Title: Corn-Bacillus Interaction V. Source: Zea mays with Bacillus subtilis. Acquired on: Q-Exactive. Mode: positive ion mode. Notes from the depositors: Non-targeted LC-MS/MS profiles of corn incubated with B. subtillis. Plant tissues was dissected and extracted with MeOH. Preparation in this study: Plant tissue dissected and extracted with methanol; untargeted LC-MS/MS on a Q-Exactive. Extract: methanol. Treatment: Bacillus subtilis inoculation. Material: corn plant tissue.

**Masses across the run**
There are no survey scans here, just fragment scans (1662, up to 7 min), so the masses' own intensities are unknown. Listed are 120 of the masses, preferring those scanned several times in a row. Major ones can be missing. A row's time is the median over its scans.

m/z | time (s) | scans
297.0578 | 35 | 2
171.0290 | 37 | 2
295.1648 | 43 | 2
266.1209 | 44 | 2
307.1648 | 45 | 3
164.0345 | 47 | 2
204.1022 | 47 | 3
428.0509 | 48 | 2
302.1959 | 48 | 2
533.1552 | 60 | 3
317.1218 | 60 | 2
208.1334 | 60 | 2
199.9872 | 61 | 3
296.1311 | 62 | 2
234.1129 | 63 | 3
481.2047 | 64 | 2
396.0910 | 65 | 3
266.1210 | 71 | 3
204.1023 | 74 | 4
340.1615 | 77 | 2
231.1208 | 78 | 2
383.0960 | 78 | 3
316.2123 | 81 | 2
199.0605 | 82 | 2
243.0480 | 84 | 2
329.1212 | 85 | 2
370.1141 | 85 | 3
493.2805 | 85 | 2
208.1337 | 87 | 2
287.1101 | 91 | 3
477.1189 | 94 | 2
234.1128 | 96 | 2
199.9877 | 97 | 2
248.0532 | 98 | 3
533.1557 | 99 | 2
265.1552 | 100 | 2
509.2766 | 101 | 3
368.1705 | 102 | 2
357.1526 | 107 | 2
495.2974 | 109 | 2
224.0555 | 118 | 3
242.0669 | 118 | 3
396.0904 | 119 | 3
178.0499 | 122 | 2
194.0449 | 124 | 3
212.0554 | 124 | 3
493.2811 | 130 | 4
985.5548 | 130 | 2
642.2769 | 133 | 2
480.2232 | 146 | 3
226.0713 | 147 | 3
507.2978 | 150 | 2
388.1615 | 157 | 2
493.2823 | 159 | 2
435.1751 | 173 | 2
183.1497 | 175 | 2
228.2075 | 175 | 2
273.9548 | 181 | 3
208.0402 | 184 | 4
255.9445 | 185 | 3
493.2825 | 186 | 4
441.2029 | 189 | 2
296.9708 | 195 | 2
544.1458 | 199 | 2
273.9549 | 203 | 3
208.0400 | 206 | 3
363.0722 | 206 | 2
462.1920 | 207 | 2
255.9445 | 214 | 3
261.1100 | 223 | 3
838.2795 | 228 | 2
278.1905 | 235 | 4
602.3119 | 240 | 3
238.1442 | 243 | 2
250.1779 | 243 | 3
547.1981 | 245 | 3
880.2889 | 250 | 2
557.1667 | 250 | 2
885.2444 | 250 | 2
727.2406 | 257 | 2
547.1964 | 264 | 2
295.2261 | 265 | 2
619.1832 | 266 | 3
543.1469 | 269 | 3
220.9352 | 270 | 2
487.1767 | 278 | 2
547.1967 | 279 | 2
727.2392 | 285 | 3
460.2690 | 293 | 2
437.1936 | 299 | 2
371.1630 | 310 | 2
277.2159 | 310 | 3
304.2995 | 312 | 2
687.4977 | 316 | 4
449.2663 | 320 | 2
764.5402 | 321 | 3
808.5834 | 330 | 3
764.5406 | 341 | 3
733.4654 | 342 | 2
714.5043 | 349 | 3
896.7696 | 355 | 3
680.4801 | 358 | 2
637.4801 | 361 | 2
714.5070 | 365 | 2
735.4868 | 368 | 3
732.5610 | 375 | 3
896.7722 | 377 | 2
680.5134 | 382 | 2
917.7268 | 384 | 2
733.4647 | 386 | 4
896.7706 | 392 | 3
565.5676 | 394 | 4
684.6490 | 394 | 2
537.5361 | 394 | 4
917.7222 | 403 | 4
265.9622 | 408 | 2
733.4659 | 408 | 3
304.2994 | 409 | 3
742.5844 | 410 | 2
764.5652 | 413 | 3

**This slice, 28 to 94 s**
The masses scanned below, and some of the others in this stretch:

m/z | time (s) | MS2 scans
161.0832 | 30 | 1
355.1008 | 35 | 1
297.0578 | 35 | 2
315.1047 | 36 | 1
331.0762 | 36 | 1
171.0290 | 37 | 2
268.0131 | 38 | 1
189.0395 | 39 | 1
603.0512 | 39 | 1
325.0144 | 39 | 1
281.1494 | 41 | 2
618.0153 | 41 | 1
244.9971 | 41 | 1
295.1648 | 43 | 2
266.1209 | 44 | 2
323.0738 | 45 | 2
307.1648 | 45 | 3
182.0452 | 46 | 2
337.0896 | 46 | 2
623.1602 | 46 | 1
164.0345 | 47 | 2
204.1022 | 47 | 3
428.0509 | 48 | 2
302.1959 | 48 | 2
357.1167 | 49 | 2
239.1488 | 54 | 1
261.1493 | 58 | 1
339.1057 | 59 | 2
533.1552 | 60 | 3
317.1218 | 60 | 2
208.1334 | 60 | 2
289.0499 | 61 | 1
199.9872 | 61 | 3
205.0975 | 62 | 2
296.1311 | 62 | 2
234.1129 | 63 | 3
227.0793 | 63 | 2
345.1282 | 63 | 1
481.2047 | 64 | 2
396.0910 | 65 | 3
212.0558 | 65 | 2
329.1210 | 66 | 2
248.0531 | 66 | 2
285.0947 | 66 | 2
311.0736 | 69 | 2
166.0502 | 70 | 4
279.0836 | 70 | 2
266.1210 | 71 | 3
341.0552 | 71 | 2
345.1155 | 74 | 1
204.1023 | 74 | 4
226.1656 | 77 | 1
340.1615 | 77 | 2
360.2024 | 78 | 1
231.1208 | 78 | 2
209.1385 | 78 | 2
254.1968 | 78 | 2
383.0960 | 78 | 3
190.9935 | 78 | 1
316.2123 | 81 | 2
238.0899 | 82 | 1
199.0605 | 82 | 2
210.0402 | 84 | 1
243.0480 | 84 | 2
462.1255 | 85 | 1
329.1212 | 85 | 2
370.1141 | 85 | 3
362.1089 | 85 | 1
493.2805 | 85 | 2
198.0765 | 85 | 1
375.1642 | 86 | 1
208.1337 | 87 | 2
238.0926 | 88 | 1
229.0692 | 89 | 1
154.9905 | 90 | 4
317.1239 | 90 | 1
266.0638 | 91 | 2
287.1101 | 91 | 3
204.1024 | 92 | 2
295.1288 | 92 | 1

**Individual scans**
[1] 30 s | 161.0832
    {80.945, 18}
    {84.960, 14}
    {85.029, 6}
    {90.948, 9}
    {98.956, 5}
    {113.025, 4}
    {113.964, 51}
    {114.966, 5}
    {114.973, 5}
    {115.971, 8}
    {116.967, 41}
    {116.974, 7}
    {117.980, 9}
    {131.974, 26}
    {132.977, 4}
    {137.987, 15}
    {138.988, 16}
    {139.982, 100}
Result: Likely inorganic or metal-containing ion.

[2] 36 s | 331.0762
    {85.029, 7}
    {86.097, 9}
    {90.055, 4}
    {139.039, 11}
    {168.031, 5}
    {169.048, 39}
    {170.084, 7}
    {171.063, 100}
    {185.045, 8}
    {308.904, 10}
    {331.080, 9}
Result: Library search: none. Formula: undetermined. Fragments with one fitting formula: 86.097 C5H12N+, 85.029 C4H5O2+.

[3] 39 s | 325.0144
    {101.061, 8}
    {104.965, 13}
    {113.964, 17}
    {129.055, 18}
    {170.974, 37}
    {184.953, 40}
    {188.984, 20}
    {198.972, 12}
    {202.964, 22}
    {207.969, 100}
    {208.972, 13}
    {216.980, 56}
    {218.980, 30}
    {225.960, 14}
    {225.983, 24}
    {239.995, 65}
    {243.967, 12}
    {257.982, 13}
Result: Likely inorganic or metal-containing ion.

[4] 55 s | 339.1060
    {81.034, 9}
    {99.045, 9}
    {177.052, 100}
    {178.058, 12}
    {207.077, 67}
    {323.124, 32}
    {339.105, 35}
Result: The ion is C14H20NaO8+. This ion alone may not settle the call.

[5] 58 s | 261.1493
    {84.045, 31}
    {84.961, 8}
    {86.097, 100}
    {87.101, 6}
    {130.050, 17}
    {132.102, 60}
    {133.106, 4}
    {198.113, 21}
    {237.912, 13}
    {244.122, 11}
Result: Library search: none. Formula: undetermined. Losses from the precursor: NH3 to 244.122. Fragments with one fitting formula: 86.097 C5H12N+, 84.045 C4H6NO+.

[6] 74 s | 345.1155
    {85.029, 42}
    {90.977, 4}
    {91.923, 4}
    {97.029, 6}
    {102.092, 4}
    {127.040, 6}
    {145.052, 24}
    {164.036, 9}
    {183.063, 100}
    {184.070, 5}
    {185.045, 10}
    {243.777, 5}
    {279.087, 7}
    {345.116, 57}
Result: Fragments: 183.063 C7H12NaO4+, 85.029 C4H5O2+. Best ion formula, uncertain: C13H22NaO9+.

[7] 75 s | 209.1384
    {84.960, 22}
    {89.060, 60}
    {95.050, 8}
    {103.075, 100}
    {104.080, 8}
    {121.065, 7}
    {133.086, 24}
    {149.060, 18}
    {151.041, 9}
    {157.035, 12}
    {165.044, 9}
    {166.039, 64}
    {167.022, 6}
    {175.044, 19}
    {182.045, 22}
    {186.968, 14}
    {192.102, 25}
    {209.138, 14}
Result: Assigned ions: 133.086 C6H13O3+, 103.075 C5H11O2+, 89.060 C4H9O2+. Tentatively COCCOCCOCCOCCO (C9H20O5, [M+H]+).

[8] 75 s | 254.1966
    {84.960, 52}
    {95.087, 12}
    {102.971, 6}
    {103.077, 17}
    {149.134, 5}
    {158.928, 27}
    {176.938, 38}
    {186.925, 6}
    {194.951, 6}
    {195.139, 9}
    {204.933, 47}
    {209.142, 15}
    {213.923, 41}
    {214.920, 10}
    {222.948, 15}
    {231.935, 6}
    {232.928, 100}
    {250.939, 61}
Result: Best ion formula, uncertain: C11H28NO5+. A better scan would help confirm this. Some main peaks are unassigned, so the spectrum may be mixed.

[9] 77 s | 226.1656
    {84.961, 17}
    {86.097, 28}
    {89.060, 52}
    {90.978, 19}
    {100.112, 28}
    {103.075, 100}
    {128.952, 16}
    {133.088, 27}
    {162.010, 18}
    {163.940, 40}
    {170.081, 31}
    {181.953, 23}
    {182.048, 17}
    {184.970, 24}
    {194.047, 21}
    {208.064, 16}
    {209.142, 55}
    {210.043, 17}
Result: Elutes with scan 7, and together they fit one molecule, C9H20O5, as [M+H]+ there and [M+NH4]+ here. So this ion is probably C9H24NO5+.

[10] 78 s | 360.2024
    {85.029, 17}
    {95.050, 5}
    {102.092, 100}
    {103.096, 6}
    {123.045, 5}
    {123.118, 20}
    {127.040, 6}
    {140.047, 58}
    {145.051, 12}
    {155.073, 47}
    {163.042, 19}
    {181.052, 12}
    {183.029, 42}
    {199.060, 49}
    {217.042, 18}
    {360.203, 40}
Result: Best ion formula, uncertain: C17H30NO7+. A better scan would help confirm this.

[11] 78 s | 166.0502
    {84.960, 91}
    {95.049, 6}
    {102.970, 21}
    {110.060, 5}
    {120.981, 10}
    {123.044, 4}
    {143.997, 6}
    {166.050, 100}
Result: Likely calcium adduct ion: CaC2H12N3O3+.

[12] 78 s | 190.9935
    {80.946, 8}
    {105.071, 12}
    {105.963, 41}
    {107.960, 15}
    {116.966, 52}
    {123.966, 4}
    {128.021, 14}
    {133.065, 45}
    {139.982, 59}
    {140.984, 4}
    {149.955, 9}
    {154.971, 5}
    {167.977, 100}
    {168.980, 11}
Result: Likely inorganic or metal-containing ion.

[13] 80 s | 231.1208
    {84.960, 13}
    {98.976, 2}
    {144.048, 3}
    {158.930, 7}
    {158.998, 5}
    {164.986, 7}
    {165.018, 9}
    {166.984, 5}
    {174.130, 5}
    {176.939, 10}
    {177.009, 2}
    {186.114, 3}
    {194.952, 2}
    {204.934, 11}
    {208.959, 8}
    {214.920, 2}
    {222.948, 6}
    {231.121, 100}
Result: Appears at about the same time as scan 7, and together they fit one molecule, C9H20O5, as [M+H]+ there and [M+Na]+ here. That would make the ion C9H20NaO5+.

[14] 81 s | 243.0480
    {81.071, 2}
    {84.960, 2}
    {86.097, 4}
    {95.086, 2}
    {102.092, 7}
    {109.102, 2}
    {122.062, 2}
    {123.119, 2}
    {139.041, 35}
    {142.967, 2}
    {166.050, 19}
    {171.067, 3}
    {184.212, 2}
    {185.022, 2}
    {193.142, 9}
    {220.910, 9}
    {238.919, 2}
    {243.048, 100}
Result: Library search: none. Formula: undetermined.

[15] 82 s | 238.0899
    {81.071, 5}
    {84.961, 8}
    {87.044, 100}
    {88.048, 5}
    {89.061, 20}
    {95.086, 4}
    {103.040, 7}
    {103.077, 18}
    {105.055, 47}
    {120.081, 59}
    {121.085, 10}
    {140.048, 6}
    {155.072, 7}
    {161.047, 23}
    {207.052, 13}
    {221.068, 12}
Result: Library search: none. Formula: undetermined. Fragments with one fitting formula: 120.081 C8H10N+, 87.044 C4H7O2+.

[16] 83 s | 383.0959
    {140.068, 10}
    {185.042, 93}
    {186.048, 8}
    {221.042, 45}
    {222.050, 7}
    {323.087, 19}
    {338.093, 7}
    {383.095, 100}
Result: Fragments: 221.042 C9H10NaO5+, 185.042 C6H10NaO5+. Likely formula C15H20O10 ([M+Na]+, ion C15H20NaO10+).
Chance of each structure for C15H20O10 [M+Na]+:
- 7% Benzoic acid + 1O, 2MeO, O-Hex, COc1cc(C(=O)OC2OC(CO)C(O)C(O)C2O)cc(OC)c1O
- 5% Glucosyringic acid, COc1cc(C(=O)O)cc(OC)c1OC1OC(CO)C(O)C(O)C1O
- 88% other

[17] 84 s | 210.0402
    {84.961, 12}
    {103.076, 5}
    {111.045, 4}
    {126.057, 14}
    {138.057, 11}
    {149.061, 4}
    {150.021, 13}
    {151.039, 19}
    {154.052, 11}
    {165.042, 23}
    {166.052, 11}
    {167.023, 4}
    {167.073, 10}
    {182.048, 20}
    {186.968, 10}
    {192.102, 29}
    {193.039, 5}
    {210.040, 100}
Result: The ion is C9H8NO5+. A better scan would help confirm this.

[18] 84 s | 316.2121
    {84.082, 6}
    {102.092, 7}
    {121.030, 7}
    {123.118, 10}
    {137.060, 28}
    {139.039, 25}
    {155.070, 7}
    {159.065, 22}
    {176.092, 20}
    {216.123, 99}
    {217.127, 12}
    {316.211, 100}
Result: Fragments: 216.123 C10H18NO4+, 137.060 C8H9O2+. Tentatively COC(=O)CCC(=O)OCCN1C(C)(C)CC(O)CC1(C)C (C16H29NO5, [M+H]+).
Chance of each structure for C16H29NO5 [M+H]+:
- 61% COC(=O)CCC(=O)OCCN1C(C)(C)CC(O)CC1(C)C
- 6% C=C(CC(=O)OC)OOCCN1C(C)(C)CC(O)CC1(C)C
- 3% COC(=O)CCC(=O)OCCN1C(C)(C)CCC(O)C1(C)C
- 30% other

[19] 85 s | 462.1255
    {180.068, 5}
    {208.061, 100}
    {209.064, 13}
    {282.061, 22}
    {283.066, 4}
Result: Fragments: 282.061 C12H12NO7+, 208.061 C10H10NO4+. Best ion formula, uncertain: C18H24NO13+.

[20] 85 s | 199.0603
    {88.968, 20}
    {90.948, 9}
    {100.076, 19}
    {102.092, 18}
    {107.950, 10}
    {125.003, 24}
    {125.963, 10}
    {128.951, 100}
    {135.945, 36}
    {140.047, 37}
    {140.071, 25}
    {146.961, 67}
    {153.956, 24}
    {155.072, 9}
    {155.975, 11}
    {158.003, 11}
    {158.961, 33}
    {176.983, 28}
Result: Likely formula C9H10O5 ([M+H]+, ion C9H11O5+). Some main peaks are unassigned, so the spectrum may be mixed.

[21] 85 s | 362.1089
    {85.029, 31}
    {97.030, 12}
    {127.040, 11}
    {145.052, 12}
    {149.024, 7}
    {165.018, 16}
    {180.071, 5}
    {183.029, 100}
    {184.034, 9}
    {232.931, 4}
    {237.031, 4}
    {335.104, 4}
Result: Peaks explained: 183.029 C8H7O5+, 165.018 C8H5O4+, 85.029 C4H5O2+. Likely formula C14H16O10 ([M+NH4]+, ion C14H20NO10+).

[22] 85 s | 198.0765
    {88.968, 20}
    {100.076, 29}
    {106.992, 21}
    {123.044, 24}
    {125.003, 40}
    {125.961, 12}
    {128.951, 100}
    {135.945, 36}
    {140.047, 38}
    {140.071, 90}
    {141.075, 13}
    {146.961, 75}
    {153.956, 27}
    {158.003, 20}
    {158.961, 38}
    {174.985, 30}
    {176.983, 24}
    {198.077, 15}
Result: Best ion formula, uncertain: C9H12NO4+. A better scan would help confirm this. Some main peaks are unassigned, so the spectrum may be mixed.

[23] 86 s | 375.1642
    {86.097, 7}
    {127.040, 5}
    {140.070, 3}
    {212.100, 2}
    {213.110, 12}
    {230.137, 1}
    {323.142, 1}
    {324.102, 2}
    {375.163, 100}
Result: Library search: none. Formula: undetermined. Losses from the precursor: C6H10O5 to 213.110. Fragments with one fitting formula: 86.097 C5H12N+.

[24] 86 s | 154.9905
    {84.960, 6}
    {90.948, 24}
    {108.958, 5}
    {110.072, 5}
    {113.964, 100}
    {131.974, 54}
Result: Likely inorganic or metal-containing ion.

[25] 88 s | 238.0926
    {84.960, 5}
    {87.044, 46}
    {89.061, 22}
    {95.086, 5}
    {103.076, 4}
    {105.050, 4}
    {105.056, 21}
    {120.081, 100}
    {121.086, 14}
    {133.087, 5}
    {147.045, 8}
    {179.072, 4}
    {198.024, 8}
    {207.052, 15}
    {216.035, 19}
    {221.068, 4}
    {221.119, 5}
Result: Assigned product ions: 95.086 C7H11+, 89.061 C4H9O2+, 87.044 C4H7O2+. Best ion formula, uncertain: C8H16NO7+.

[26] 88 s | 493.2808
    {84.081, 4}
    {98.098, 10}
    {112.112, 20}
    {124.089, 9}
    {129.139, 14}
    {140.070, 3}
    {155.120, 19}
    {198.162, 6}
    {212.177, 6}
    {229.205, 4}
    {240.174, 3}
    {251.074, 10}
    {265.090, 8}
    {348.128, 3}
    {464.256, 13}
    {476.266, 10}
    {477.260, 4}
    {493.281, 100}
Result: Tentatively O=C1C2c3cc(ccc3OC2c2ccc(O)cc2)C2CC(O)=NCCCN1CCCCNCCCN2 or a related isomer (C28H36N4O4, [M+H]+). A better scan would help confirm this.
Chance of each structure for C28H36N4O4 [M+H]+:
- 34% O=C1C2c3cc(ccc3OC2c2ccc(O)cc2)C2CC(O)=NCCCN1CCCCNCCCN2
- 10% O=C1CC2NCCCNCCCCN(CCCN1)C(=O)C1c3c(cccc32)OC1c1ccc(O)cc1
- 5% O=C1CC2NCCCNCCCCN(CCCN1)C(=O)C=Cc1ccc(O)c(c1)Oc1ccc2cc1
- 51% other

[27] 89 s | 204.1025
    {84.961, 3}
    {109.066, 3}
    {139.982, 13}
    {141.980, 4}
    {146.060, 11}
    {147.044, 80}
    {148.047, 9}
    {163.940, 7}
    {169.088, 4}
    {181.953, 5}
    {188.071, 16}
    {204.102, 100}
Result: Assigned product ions: 188.071 C11H10NO2+, 147.044 C9H7O2+, 146.060 C9H8NO+. Likely formula C12H13NO2 ([M+H]+, ion C12H14NO2+).
Chance of each structure:
- 46% N-cyclopropyl-3-(4-hydroxyphenyl)prop-2-enamide, O=C(C=Cc1ccc(O)cc1)NC1CC1 as [M+H]+
- 4% 3-(4-hydroxyphenyl)-N-prop-2-enylprop-2-enamide, C=CCNC(=O)C=Cc1ccc(O)cc1 as [M+H]+
- 4% 3-(4-hydroxyphenyl)-N-[(2R)-2-hydroxypropyl]prop-2-enamide, CC(O)CNC(=O)C=Cc1ccc(O)cc1 as [M+H-H2O]+
- 46% other

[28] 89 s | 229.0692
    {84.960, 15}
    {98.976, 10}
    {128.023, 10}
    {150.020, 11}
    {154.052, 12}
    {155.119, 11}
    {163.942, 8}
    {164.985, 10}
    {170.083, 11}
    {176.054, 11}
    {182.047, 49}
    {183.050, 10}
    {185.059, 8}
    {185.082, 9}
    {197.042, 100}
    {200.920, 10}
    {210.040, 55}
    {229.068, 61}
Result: Best ion formula, uncertain: C8H14NaO6+. This spectrum alone may not be enough to confirm it.

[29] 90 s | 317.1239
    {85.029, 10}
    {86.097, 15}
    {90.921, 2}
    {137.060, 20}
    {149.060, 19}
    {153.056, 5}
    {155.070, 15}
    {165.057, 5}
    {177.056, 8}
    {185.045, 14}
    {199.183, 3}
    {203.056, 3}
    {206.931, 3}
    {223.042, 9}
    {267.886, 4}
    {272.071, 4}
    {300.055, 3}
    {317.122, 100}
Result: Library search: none. Formula: undetermined. Losses from the precursor: C6H10O5 to 155.070, C6H12O6 to 137.060. Fragments with one fitting formula: 86.097 C5H12N+.

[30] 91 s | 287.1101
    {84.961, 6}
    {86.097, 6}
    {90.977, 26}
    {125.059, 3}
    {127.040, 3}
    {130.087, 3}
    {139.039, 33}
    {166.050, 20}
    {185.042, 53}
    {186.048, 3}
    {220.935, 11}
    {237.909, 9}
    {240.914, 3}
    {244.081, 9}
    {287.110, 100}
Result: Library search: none. Formula: undetermined. Fragments with one fitting formula: 86.097 C5H12N+.

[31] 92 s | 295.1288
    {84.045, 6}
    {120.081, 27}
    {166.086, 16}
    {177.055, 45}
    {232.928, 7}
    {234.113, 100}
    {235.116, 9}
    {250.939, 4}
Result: Assigned product ions: 234.113 C13H16NO3+, 177.055 C10H9O3+, 166.086 C9H12NO2+, 120.081 C8H10N+, 84.045 C4H6NO+. [M+H]+ of C14H18N2O5, probably Glutamylphenylalanine, NC(CCC(=O)NC(Cc1ccccc1)C(=O)O)C(=O)O.
Chance of each structure for C14H18N2O5 [M+H]+:
- 72% Glutamylphenylalanine, NC(CCC(=O)NC(Cc1ccccc1)C(=O)O)C(=O)O
- 28% other

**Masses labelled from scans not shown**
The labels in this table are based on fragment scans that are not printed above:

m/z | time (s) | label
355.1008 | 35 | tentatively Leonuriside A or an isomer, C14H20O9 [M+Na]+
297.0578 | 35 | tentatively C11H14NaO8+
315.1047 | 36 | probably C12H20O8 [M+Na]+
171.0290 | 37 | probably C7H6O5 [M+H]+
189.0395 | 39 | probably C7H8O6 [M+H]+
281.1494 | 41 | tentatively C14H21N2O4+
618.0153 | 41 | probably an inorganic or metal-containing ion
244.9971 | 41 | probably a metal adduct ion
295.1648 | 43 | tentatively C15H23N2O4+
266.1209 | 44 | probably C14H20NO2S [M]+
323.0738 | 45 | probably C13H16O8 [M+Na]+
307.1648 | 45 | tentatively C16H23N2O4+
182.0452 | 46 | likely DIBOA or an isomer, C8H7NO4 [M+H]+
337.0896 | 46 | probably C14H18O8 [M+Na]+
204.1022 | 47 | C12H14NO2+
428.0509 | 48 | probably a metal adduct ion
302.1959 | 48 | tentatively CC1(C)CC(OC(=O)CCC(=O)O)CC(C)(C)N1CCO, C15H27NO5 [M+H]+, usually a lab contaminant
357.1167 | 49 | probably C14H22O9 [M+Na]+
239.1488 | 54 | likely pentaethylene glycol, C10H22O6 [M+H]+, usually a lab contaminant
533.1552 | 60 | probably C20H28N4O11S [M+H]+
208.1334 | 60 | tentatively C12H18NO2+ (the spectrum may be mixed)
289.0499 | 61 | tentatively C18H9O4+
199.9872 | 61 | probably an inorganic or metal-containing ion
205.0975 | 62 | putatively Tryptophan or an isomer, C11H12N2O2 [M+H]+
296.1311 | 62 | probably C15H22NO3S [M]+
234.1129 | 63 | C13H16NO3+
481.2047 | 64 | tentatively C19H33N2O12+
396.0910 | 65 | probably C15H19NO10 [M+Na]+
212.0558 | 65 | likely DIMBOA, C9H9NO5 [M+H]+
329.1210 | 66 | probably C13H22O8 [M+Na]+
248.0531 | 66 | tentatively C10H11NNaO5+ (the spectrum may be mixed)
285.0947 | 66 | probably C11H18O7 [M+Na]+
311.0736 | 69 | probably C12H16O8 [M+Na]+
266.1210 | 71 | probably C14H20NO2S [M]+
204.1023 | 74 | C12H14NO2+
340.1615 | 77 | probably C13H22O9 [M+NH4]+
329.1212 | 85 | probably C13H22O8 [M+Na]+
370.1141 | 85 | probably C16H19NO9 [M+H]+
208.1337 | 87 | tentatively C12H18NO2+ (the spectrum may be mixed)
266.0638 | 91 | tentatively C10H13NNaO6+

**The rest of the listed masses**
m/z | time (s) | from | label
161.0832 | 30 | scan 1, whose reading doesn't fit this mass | unknown
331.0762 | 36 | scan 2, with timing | probably [M+K]+ of the molecule that gives 315.1047 (C12H20O8)
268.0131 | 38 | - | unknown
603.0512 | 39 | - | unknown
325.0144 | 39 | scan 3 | probably an inorganic or metal-containing ion
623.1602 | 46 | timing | probably [2M+Na]+ of the molecule that gives 323.0738 (C13H16O8)
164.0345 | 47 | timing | probably [M+H-H2O]+ of the molecule that gives 182.0452 (likely DIBOA or an isomer)
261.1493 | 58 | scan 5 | unknown
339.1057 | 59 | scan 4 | probably C14H20NaO8+
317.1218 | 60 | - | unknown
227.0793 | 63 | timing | probably [M+Na]+ of the molecule that gives 205.0975 (putatively Tryptophan or an isomer)
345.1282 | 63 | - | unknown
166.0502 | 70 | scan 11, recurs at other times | probably a calcium adduct ion (perhaps background, or a peak's tail)
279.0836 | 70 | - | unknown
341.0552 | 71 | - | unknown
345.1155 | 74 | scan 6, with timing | probably [M+Na]+ of the molecule that gives 340.1615 (C13H22O9)
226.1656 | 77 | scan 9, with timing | probably [M+NH4]+ of the molecule that gives 209.1385 (tentatively COCCOCCOCCOCCO), usually a lab contaminant
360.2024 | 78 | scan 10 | tentatively C17H30NO7+
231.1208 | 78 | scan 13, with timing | probably [M+Na]+ of the molecule that gives 209.1385 (tentatively COCCOCCOCCOCCO), usually a lab contaminant
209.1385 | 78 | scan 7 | tentatively COCCOCCOCCOCCO, C9H20O5 [M+H]+, usually a lab contaminant
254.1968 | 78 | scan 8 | tentatively C11H28NO5+ (the spectrum may be mixed)
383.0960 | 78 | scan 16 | probably C15H20O10 [M+Na]+
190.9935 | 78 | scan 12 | probably an inorganic or metal-containing ion
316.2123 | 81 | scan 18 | tentatively COC(=O)CCC(=O)OCCN1C(C)(C)CC(O)CC1(C)C, C16H29NO5 [M+H]+, usually a lab contaminant
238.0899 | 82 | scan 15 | unknown
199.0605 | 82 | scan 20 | probably C9H10O5 [M+H]+ (the spectrum may be mixed)
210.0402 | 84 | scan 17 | probably C9H8NO5+
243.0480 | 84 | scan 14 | unknown
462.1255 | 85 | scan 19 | tentatively C18H24NO13+
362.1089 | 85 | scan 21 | probably C14H16O10 [M+NH4]+
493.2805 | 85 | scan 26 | tentatively O=C1C2c3cc(ccc3OC2c2ccc(O)cc2)C2CC(O)=NCCCN1CCCCNCCCN2 or an isomer, C28H36N4O4 [M+H]+
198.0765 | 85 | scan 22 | tentatively C9H12NO4+ (the spectrum may be mixed)
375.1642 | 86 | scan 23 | unknown
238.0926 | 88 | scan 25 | tentatively C8H16NO7+
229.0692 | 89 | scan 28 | tentatively C8H14NaO6+
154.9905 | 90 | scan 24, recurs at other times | probably an inorganic or metal-containing ion (perhaps background, or a peak's tail)
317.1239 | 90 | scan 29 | unknown
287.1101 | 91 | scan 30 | unknown
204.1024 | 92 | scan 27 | probably C12H13NO2 [M+H]+
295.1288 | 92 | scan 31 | likely Glutamylphenylalanine, C14H18N2O5 [M+H]+

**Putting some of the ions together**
- At 36 s, 2 masses probably come from one molecule, C12H20O8: 315.1047 [M+Na]+ and 331.0762 [M+K]+.
- At 45 s, 2 masses probably come from one molecule, C13H16O8: 323.0738 [M+Na]+ and 623.1602 [2M+Na]+.
- At 46 s, 2 masses probably come from one molecule, likely DIBOA or an isomer (C8H7NO4): 182.0452 [M+H]+ and 164.0345 [M+H-H2O]+.
- At 62 s, 2 masses probably come from one molecule, putatively Tryptophan or an isomer (C11H12N2O2): 205.0975 [M+H]+ and 227.0793 [M+Na]+.
- At 77 s, 2 masses probably come from one molecule, C13H22O9: 340.1615 [M+NH4]+ and 345.1155 [M+Na]+.
- At 78 s, 3 masses probably come from one molecule, tentatively COCCOCCOCCOCCO (C9H20O5), usually a lab contaminant: 209.1385 [M+H]+, 231.1208 [M+Na]+ and 226.1656 [M+NH4]+.